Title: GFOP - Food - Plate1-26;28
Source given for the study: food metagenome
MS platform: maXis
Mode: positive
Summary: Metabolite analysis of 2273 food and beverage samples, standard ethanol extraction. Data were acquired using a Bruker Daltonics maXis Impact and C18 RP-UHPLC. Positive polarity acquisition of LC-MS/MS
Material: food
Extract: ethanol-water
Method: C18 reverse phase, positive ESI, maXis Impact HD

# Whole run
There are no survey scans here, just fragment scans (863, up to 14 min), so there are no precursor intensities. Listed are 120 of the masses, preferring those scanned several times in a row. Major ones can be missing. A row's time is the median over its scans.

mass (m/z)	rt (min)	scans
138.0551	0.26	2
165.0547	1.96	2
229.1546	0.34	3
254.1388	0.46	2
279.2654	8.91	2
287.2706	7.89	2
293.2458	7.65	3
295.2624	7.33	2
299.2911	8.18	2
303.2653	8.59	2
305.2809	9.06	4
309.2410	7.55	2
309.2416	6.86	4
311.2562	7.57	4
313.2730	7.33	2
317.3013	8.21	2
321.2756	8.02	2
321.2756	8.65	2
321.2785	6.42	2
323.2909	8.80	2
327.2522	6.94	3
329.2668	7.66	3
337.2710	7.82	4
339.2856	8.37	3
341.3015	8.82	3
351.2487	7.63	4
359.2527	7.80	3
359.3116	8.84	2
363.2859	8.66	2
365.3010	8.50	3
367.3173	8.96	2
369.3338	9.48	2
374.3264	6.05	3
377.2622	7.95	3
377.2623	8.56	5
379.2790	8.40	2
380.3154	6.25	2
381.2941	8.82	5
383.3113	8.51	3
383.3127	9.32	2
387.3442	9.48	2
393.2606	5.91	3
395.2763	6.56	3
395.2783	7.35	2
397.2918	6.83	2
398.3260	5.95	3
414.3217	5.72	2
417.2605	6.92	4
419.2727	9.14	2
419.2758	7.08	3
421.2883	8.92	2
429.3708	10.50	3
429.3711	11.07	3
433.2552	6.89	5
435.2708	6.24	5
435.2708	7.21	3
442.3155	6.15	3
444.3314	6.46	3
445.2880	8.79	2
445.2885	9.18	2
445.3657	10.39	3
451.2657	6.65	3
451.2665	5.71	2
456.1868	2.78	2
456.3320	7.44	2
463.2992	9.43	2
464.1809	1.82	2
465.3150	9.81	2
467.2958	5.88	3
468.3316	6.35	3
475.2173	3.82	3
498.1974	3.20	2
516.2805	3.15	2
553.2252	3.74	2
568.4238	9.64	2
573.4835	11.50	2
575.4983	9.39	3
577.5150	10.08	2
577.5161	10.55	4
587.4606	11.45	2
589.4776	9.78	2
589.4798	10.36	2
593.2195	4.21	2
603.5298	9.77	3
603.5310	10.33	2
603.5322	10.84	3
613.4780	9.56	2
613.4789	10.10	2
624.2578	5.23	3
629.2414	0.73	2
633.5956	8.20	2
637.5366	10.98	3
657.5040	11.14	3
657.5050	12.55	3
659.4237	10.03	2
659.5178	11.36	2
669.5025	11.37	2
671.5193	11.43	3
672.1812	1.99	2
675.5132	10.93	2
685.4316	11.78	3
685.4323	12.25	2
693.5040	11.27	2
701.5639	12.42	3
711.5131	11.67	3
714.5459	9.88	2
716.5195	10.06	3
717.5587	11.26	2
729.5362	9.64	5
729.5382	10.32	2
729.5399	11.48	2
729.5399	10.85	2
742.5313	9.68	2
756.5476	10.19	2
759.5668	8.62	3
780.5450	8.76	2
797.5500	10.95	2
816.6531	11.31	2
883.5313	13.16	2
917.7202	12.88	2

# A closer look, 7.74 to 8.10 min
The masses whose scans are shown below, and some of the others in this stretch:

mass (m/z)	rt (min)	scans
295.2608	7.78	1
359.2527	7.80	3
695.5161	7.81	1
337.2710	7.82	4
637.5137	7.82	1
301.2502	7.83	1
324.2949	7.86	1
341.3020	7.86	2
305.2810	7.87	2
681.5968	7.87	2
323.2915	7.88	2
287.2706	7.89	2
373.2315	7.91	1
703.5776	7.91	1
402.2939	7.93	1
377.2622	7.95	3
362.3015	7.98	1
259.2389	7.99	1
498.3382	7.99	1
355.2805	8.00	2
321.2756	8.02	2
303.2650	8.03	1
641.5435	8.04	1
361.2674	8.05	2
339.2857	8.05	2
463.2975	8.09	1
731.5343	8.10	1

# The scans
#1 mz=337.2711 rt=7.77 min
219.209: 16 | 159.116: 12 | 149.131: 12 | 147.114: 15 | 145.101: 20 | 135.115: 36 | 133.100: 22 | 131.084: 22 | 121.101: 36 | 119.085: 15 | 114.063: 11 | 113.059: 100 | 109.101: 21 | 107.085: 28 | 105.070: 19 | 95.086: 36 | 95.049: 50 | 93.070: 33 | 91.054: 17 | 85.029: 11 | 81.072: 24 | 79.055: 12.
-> Likely formula C19H38O3 ([M+Na]+, ion C19H38NaO3+). Another ion of the same compound would help confirm this. Estimated probability 0.83.
Peaks: 79.055 C6H7+; 81.072 C6H9+; 85.029 C4H5O2+; 91.054 C7H7+; 93.070 C7H9+; 95.049 C6H7O+; 95.086 C7H11+; 105.070 C8H9+; 109.101 C8H13+; 119.085 C9H11+; 121.101 C9H13+

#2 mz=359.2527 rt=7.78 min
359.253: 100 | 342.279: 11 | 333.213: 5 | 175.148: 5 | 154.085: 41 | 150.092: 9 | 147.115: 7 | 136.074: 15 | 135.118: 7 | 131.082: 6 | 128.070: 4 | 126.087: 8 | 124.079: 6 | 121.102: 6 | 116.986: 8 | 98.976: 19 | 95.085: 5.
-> Comes out with scan 1, and the two masses fit one molecule, C19H38O3, as [M+Na]+ there and [M+2Na-H]+ here. Without that clue: Composition C21H36NaO3+; not identified further. Another ion of the same compound would help confirm this.

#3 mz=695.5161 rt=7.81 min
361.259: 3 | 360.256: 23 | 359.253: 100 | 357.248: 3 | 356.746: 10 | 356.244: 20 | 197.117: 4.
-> Best ion formula, uncertain: C42H72NaO6+. Estimated probability 0.75.
Peaks: 359.253 C21H36NaO3+

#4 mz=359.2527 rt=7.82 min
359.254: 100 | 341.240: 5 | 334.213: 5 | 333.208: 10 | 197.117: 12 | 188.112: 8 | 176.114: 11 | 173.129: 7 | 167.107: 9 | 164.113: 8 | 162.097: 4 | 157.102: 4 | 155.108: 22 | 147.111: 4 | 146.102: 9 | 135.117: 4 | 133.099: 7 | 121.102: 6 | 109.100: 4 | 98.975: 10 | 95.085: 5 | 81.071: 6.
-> Comes out with scan 1, and together they fit one molecule, C19H38O3, as [M+Na]+ there and [M+2Na-H]+ here. From this scan alone: Composition C21H36NaO3+; not identified further. Another ion of the same compound would help confirm this. Estimated probability 0.96.
Peaks: 81.071 C6H9+; 121.102 C9H13+; 135.117 C10H15+; 155.108 C9H15O2+; 157.102 C12H13+; 167.107 C10H15O2+; 197.117 C11H17O3+; 359.254 C21H36NaO3+ (precursor)

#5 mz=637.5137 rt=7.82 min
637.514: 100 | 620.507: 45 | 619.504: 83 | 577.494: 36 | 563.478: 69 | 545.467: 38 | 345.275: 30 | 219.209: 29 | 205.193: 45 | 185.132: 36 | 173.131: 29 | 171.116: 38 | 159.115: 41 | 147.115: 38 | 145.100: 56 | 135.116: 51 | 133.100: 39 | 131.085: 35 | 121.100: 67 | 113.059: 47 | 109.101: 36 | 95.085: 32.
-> Candidate ion formulas, none certain: C37H69N2O6+, score 0.55. The first would be C37H68N2O6 as [M+H]+. If C37H69N2O6+: peaks explained: 619.504 C37H67N2O5+, 577.494 C35H65N2O4+, 563.478 C34H63N2O4+, 545.467 C34H61N2O3+, 205.193 C10H25N2O2+, 185.132 C14H17+, 173.131 C13H17+, 171.116 C13H15+, 147.115 C11H15+, 145.100 C11H13+, 135.116 C10H15+, 133.100 C10H13+, 131.085 C10H11+, 121.100 C9H13+, 113.059 C6H9O2+, 109.101 C8H13+, 95.085 C7H11+. Neutral losses: H2O to 619.504, C2H4O2 to 577.494.

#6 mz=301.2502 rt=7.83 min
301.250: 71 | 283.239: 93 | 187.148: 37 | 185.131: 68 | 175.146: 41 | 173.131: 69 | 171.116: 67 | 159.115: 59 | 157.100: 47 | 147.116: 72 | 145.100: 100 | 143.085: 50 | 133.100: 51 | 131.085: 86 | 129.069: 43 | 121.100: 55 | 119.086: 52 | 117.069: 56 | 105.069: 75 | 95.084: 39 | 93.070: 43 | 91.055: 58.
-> Composition C21H33O+; not identified further. Estimated probability 1.00.
Peaks: 91.055 C7H7+; 93.070 C7H9+; 95.084 C7H11+; 105.069 C8H9+; 117.069 C9H9+; 119.086 C9H11+; 121.100 C9H13+; 129.069 C10H9+; 131.085 C10H11+; 133.100 C10H13+; 143.085 C11H11+; 145.100 C11H13+; 147.116 C11H15+; 157.100 C12H13+; 171.116 C13H15+; 173.131 C13H17+; 185.131 C14H17+; 187.148 C14H19+; 301.250 C21H33O+ (precursor)

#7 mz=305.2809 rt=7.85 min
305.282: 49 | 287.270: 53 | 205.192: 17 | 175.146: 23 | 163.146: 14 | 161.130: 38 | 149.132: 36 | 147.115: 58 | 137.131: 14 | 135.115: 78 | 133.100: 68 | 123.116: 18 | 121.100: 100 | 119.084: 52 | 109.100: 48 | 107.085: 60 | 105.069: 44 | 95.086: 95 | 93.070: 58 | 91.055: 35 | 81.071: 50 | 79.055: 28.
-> Composition C21H37O+; not identified further. Estimated probability 1.00.
Peaks: 79.055 C6H7+; 81.071 C6H9+; 91.055 C7H7+; 93.070 C7H9+; 95.086 C7H11+; 105.069 C8H9+; 107.085 C8H11+; 109.100 C8H13+; 119.084 C9H11+; 121.100 C9H13+; 123.116 C9H15+; 133.100 C10H13+; 135.115 C10H15+; 137.131 C10H17+; 149.132 C11H17+; 175.146 C13H19+; 305.282 C21H37O+ (precursor)

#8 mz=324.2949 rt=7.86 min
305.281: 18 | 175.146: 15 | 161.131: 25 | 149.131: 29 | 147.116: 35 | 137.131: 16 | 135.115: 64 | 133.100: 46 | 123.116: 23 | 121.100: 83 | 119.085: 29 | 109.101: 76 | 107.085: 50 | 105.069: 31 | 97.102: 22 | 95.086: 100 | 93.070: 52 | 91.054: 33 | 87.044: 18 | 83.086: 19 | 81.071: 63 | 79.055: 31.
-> Composition C21H39O2+; not identified further. The selected precursor is its M+1 isotope peak. Estimated probability 0.95.

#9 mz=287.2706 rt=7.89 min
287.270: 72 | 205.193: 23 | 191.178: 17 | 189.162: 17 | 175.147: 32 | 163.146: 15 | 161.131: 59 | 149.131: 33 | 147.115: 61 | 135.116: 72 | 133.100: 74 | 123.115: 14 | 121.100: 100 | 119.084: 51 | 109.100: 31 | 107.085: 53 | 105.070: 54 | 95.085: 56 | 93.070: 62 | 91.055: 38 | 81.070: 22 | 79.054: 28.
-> Best ion formula, uncertain: C21H35+. Another ion of the same compound would help confirm this. Estimated probability 0.77.
Peaks: 79.054 C6H7+; 81.070 C6H9+; 91.055 C7H7+; 93.070 C7H9+; 95.085 C7H11+; 105.070 C8H9+; 107.085 C8H11+; 109.100 C8H13+; 119.084 C9H11+; 121.100 C9H13+; 133.100 C10H13+; 135.116 C10H15+; 149.131 C11H17+; 161.131 C12H17+; 175.147 C13H19+; 189.162 C14H21+ (C7H14 lost); 191.178 C14H23+ (C7H12 lost); 205.193 C15H25+ (C6H10 lost); 287.270 C21H35+ (precursor)

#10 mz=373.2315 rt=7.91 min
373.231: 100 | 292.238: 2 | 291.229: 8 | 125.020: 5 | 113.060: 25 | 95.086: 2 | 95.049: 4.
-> Likely formula C21H34O4 ([M+Na]+, ion C21H34NaO4+). Estimated probability 0.80.
Peaks: 95.049 C6H7O+; 95.086 C7H11+; 113.060 C6H9O2+; 125.020 C4H6NaO3+; 373.231 C21H34NaO4+ (precursor)

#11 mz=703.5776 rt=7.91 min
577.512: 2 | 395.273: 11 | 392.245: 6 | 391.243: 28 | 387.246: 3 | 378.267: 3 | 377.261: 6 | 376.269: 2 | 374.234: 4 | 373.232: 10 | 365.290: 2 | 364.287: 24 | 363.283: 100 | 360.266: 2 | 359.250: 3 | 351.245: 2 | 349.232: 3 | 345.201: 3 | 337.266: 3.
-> Best ion formula, uncertain: C42H80NaO6+. Another ion of the same compound would help confirm this. Estimated probability 0.83.
Peaks: 363.283 C21H40NaO3+; 391.243 C21H36NaO5+; 395.273 C21H40NaO5+

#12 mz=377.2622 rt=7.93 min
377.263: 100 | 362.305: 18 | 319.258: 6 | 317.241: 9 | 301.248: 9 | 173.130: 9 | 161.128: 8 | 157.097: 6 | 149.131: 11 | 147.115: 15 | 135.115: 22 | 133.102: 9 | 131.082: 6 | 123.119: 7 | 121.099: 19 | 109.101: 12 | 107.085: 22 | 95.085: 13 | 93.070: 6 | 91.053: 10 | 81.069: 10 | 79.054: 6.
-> Best ion formula, uncertain: C21H38NaO4+. Another ion of the same compound would help confirm this. Estimated probability 0.76.
Peaks: 79.054 C6H7+; 81.069 C6H9+; 93.070 C7H9+; 95.085 C7H11+; 133.102 C10H13+; 301.248 C19H34NaO+ (C2H4O3 lost); 319.258 C19H36NaO2+ (C2H2O2 lost); 377.263 C21H38NaO4+ (precursor)

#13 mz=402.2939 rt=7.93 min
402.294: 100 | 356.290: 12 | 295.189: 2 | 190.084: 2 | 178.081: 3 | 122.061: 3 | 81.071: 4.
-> Candidate ion formulas, none certain: C20H40N3O5+, score 0.14. Neutral losses: CH2O2 to 356.290. By mass alone: 81.071 C6H9+.

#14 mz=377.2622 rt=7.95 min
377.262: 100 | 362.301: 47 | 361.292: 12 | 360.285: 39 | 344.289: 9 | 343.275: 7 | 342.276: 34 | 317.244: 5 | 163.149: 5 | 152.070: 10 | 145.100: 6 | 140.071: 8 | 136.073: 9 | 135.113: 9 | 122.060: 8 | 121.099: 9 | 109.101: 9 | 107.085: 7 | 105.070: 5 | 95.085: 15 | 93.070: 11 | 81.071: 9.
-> Neutral losses: H2S to 343.275, C2H4O2 to 317.244. By mass alone: 163.149 C12H19+, 81.071 C6H9+.

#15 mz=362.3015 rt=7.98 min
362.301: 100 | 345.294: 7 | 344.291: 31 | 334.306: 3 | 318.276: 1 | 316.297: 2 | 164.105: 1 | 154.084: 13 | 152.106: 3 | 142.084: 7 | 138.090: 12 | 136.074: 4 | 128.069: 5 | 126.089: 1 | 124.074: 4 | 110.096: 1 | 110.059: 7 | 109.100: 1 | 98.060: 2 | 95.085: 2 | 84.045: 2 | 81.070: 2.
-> Composition C23H40NO2+; not identified further.

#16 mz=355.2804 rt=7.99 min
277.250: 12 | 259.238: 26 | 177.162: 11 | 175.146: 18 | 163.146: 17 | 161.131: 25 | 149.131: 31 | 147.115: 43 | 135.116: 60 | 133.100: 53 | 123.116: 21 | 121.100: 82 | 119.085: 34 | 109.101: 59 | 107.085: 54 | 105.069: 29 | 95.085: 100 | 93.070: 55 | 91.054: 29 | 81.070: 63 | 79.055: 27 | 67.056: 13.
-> Best ion formula, uncertain: C21H39O4+. This scan alone may not settle the call. Estimated probability 0.62.
Peaks: 67.056 C5H7+; 79.055 C6H7+; 81.070 C6H9+; 91.054 C7H7+; 93.070 C7H9+; 95.085 C7H11+; 105.069 C8H9+; 107.085 C8H11+; 109.101 C8H13+; 119.085 C9H11+; 121.100 C9H13+; 123.116 C9H15+; 133.100 C10H13+; 135.116 C10H15+; 147.115 C11H15+; 149.131 C11H17+

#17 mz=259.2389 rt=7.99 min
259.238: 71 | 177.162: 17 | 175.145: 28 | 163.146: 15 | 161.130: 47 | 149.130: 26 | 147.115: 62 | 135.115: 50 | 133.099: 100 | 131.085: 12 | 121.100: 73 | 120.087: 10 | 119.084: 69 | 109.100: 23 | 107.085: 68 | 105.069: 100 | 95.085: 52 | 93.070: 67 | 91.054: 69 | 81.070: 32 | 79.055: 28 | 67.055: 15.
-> By mass alone: 67.055 C5H7+.

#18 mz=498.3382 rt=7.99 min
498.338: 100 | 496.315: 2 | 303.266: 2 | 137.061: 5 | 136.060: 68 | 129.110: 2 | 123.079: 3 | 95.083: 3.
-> Best ion formula, uncertain: C28H44N5O3+. Estimated probability 0.60.
Peaks: 136.060 C5H6N5+; 498.338 C28H44N5O3+ (precursor)

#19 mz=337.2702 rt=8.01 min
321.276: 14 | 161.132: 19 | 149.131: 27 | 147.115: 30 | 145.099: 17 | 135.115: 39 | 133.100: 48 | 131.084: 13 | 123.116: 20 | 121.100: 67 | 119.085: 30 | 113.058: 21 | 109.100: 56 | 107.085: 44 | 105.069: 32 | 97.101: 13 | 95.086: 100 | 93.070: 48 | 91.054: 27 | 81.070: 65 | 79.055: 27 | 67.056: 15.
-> Likely formula C21H38O4 ([M+H-H2O]+, ion C21H37O3+). Estimated probability 0.85.
Peaks: 67.056 C5H7+; 79.055 C6H7+; 81.070 C6H9+; 91.054 C7H7+; 93.070 C7H9+; 95.086 C7H11+; 97.101 C7H13+; 105.069 C8H9+; 107.085 C8H11+; 109.100 C8H13+; 113.058 C6H9O2+; 119.085 C9H11+; 121.100 C9H13+; 123.116 C9H15+; 131.084 C10H11+; 133.100 C10H13+; 135.115 C10H15+; 147.115 C11H15+; 149.131 C11H17+; 161.132 C12H17+

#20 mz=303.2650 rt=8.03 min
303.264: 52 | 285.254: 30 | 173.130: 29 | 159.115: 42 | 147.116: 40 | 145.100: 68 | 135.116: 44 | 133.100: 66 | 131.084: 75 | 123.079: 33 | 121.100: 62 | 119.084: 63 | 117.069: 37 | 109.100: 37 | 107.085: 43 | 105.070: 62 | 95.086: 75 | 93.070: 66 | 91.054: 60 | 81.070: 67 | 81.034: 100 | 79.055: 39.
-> Candidate ion formulas, none certain: C21H35O+, score 0.70; C16H35N2O3+, score 0.14. If C21H35O+: assigned product ions: 147.116 C11H15+, 145.100 C11H13+, 135.116 C10H15+, 133.100 C10H13+, 131.084 C10H11+, 123.079 C8H11O+, 121.100 C9H13+, 119.084 C9H11+, 117.069 C9H9+, 109.100 C8H13+, 107.085 C8H11+, 105.070 C8H9+, 95.086 C7H11+, 93.070 C7H9+, 91.054 C7H7+, 81.070 C6H9+, 81.034 C5H5O+, 79.055 C6H7+. Neutral losses: H2O to 285.254.

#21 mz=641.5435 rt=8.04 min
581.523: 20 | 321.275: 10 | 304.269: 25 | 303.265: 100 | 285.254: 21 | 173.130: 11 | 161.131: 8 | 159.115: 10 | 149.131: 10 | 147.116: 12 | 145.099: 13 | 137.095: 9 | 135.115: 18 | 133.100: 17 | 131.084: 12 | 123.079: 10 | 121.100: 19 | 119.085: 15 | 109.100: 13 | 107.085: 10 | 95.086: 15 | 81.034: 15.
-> Best ion formula, uncertain: C42H73O4+. Another ion of the same compound would help confirm this. Some main peaks are unassigned, so the spectrum may be mixed.

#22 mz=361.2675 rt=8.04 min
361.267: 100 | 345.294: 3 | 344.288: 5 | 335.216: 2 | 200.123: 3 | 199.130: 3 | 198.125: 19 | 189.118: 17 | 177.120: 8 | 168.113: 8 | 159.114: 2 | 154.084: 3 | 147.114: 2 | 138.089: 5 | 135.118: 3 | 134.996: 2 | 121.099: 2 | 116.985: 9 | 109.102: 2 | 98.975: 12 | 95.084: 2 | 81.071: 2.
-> By mass alone: 135.118 C10H15+, 109.102 C8H13+, 81.071 C6H9+.

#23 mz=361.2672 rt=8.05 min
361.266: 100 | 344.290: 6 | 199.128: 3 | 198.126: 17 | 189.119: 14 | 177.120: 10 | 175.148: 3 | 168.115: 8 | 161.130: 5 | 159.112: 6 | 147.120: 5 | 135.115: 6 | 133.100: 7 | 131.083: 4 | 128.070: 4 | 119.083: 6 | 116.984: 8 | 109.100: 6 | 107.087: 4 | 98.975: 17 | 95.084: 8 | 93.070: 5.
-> By mass alone: 107.087 C8H11+, 93.070 C7H9+.

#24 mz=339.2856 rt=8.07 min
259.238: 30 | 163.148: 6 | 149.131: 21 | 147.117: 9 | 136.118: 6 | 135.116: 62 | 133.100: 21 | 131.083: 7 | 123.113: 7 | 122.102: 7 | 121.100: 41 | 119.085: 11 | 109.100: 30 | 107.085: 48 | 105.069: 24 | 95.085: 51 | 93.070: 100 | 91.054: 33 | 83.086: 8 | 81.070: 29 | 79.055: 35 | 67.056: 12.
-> Composition C21H39O3+; not identified further. Estimated probability 1.00.
Peaks: 79.055 C6H7+; 81.070 C6H9+; 83.086 C6H11+; 91.054 C7H7+; 93.070 C7H9+; 95.085 C7H11+; 105.069 C8H9+; 107.085 C8H11+; 109.100 C8H13+; 119.085 C9H11+; 121.100 C9H13+; 133.100 C10H13+; 135.116 C10H15+; 147.117 C11H15+; 163.148 C12H19+

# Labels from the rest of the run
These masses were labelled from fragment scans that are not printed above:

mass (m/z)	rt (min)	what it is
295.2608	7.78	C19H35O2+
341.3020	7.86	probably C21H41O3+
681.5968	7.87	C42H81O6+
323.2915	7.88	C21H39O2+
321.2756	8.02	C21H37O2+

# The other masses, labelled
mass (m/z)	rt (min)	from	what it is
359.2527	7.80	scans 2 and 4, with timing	probably C21H36NaO3+, though it may just be [M+2Na-H]+ of the molecule that gives 337.2710 (C19H38O3)
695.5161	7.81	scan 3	tentatively C42H72NaO6+
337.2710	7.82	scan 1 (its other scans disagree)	probably C19H38O3 [M+Na]+
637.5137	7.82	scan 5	unknown
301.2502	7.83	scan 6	C21H33O+
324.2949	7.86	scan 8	perhaps an isotope peak of C21H39O2+
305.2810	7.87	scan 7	C21H37O+
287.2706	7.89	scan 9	tentatively C21H35+
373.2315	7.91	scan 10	probably C21H34O4 [M+Na]+
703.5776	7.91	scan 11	tentatively C42H80NaO6+
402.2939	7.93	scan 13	unknown
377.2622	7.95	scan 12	tentatively C21H38NaO4+
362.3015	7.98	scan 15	probably C23H40NO2+
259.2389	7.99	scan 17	unknown
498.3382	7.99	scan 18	tentatively C28H44N5O3+
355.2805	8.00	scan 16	tentatively C21H39O4+
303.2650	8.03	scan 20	unknown
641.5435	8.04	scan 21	tentatively C42H73O4+ (the spectrum may be mixed)
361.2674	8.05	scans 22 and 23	unknown
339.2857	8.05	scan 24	C21H39O3+
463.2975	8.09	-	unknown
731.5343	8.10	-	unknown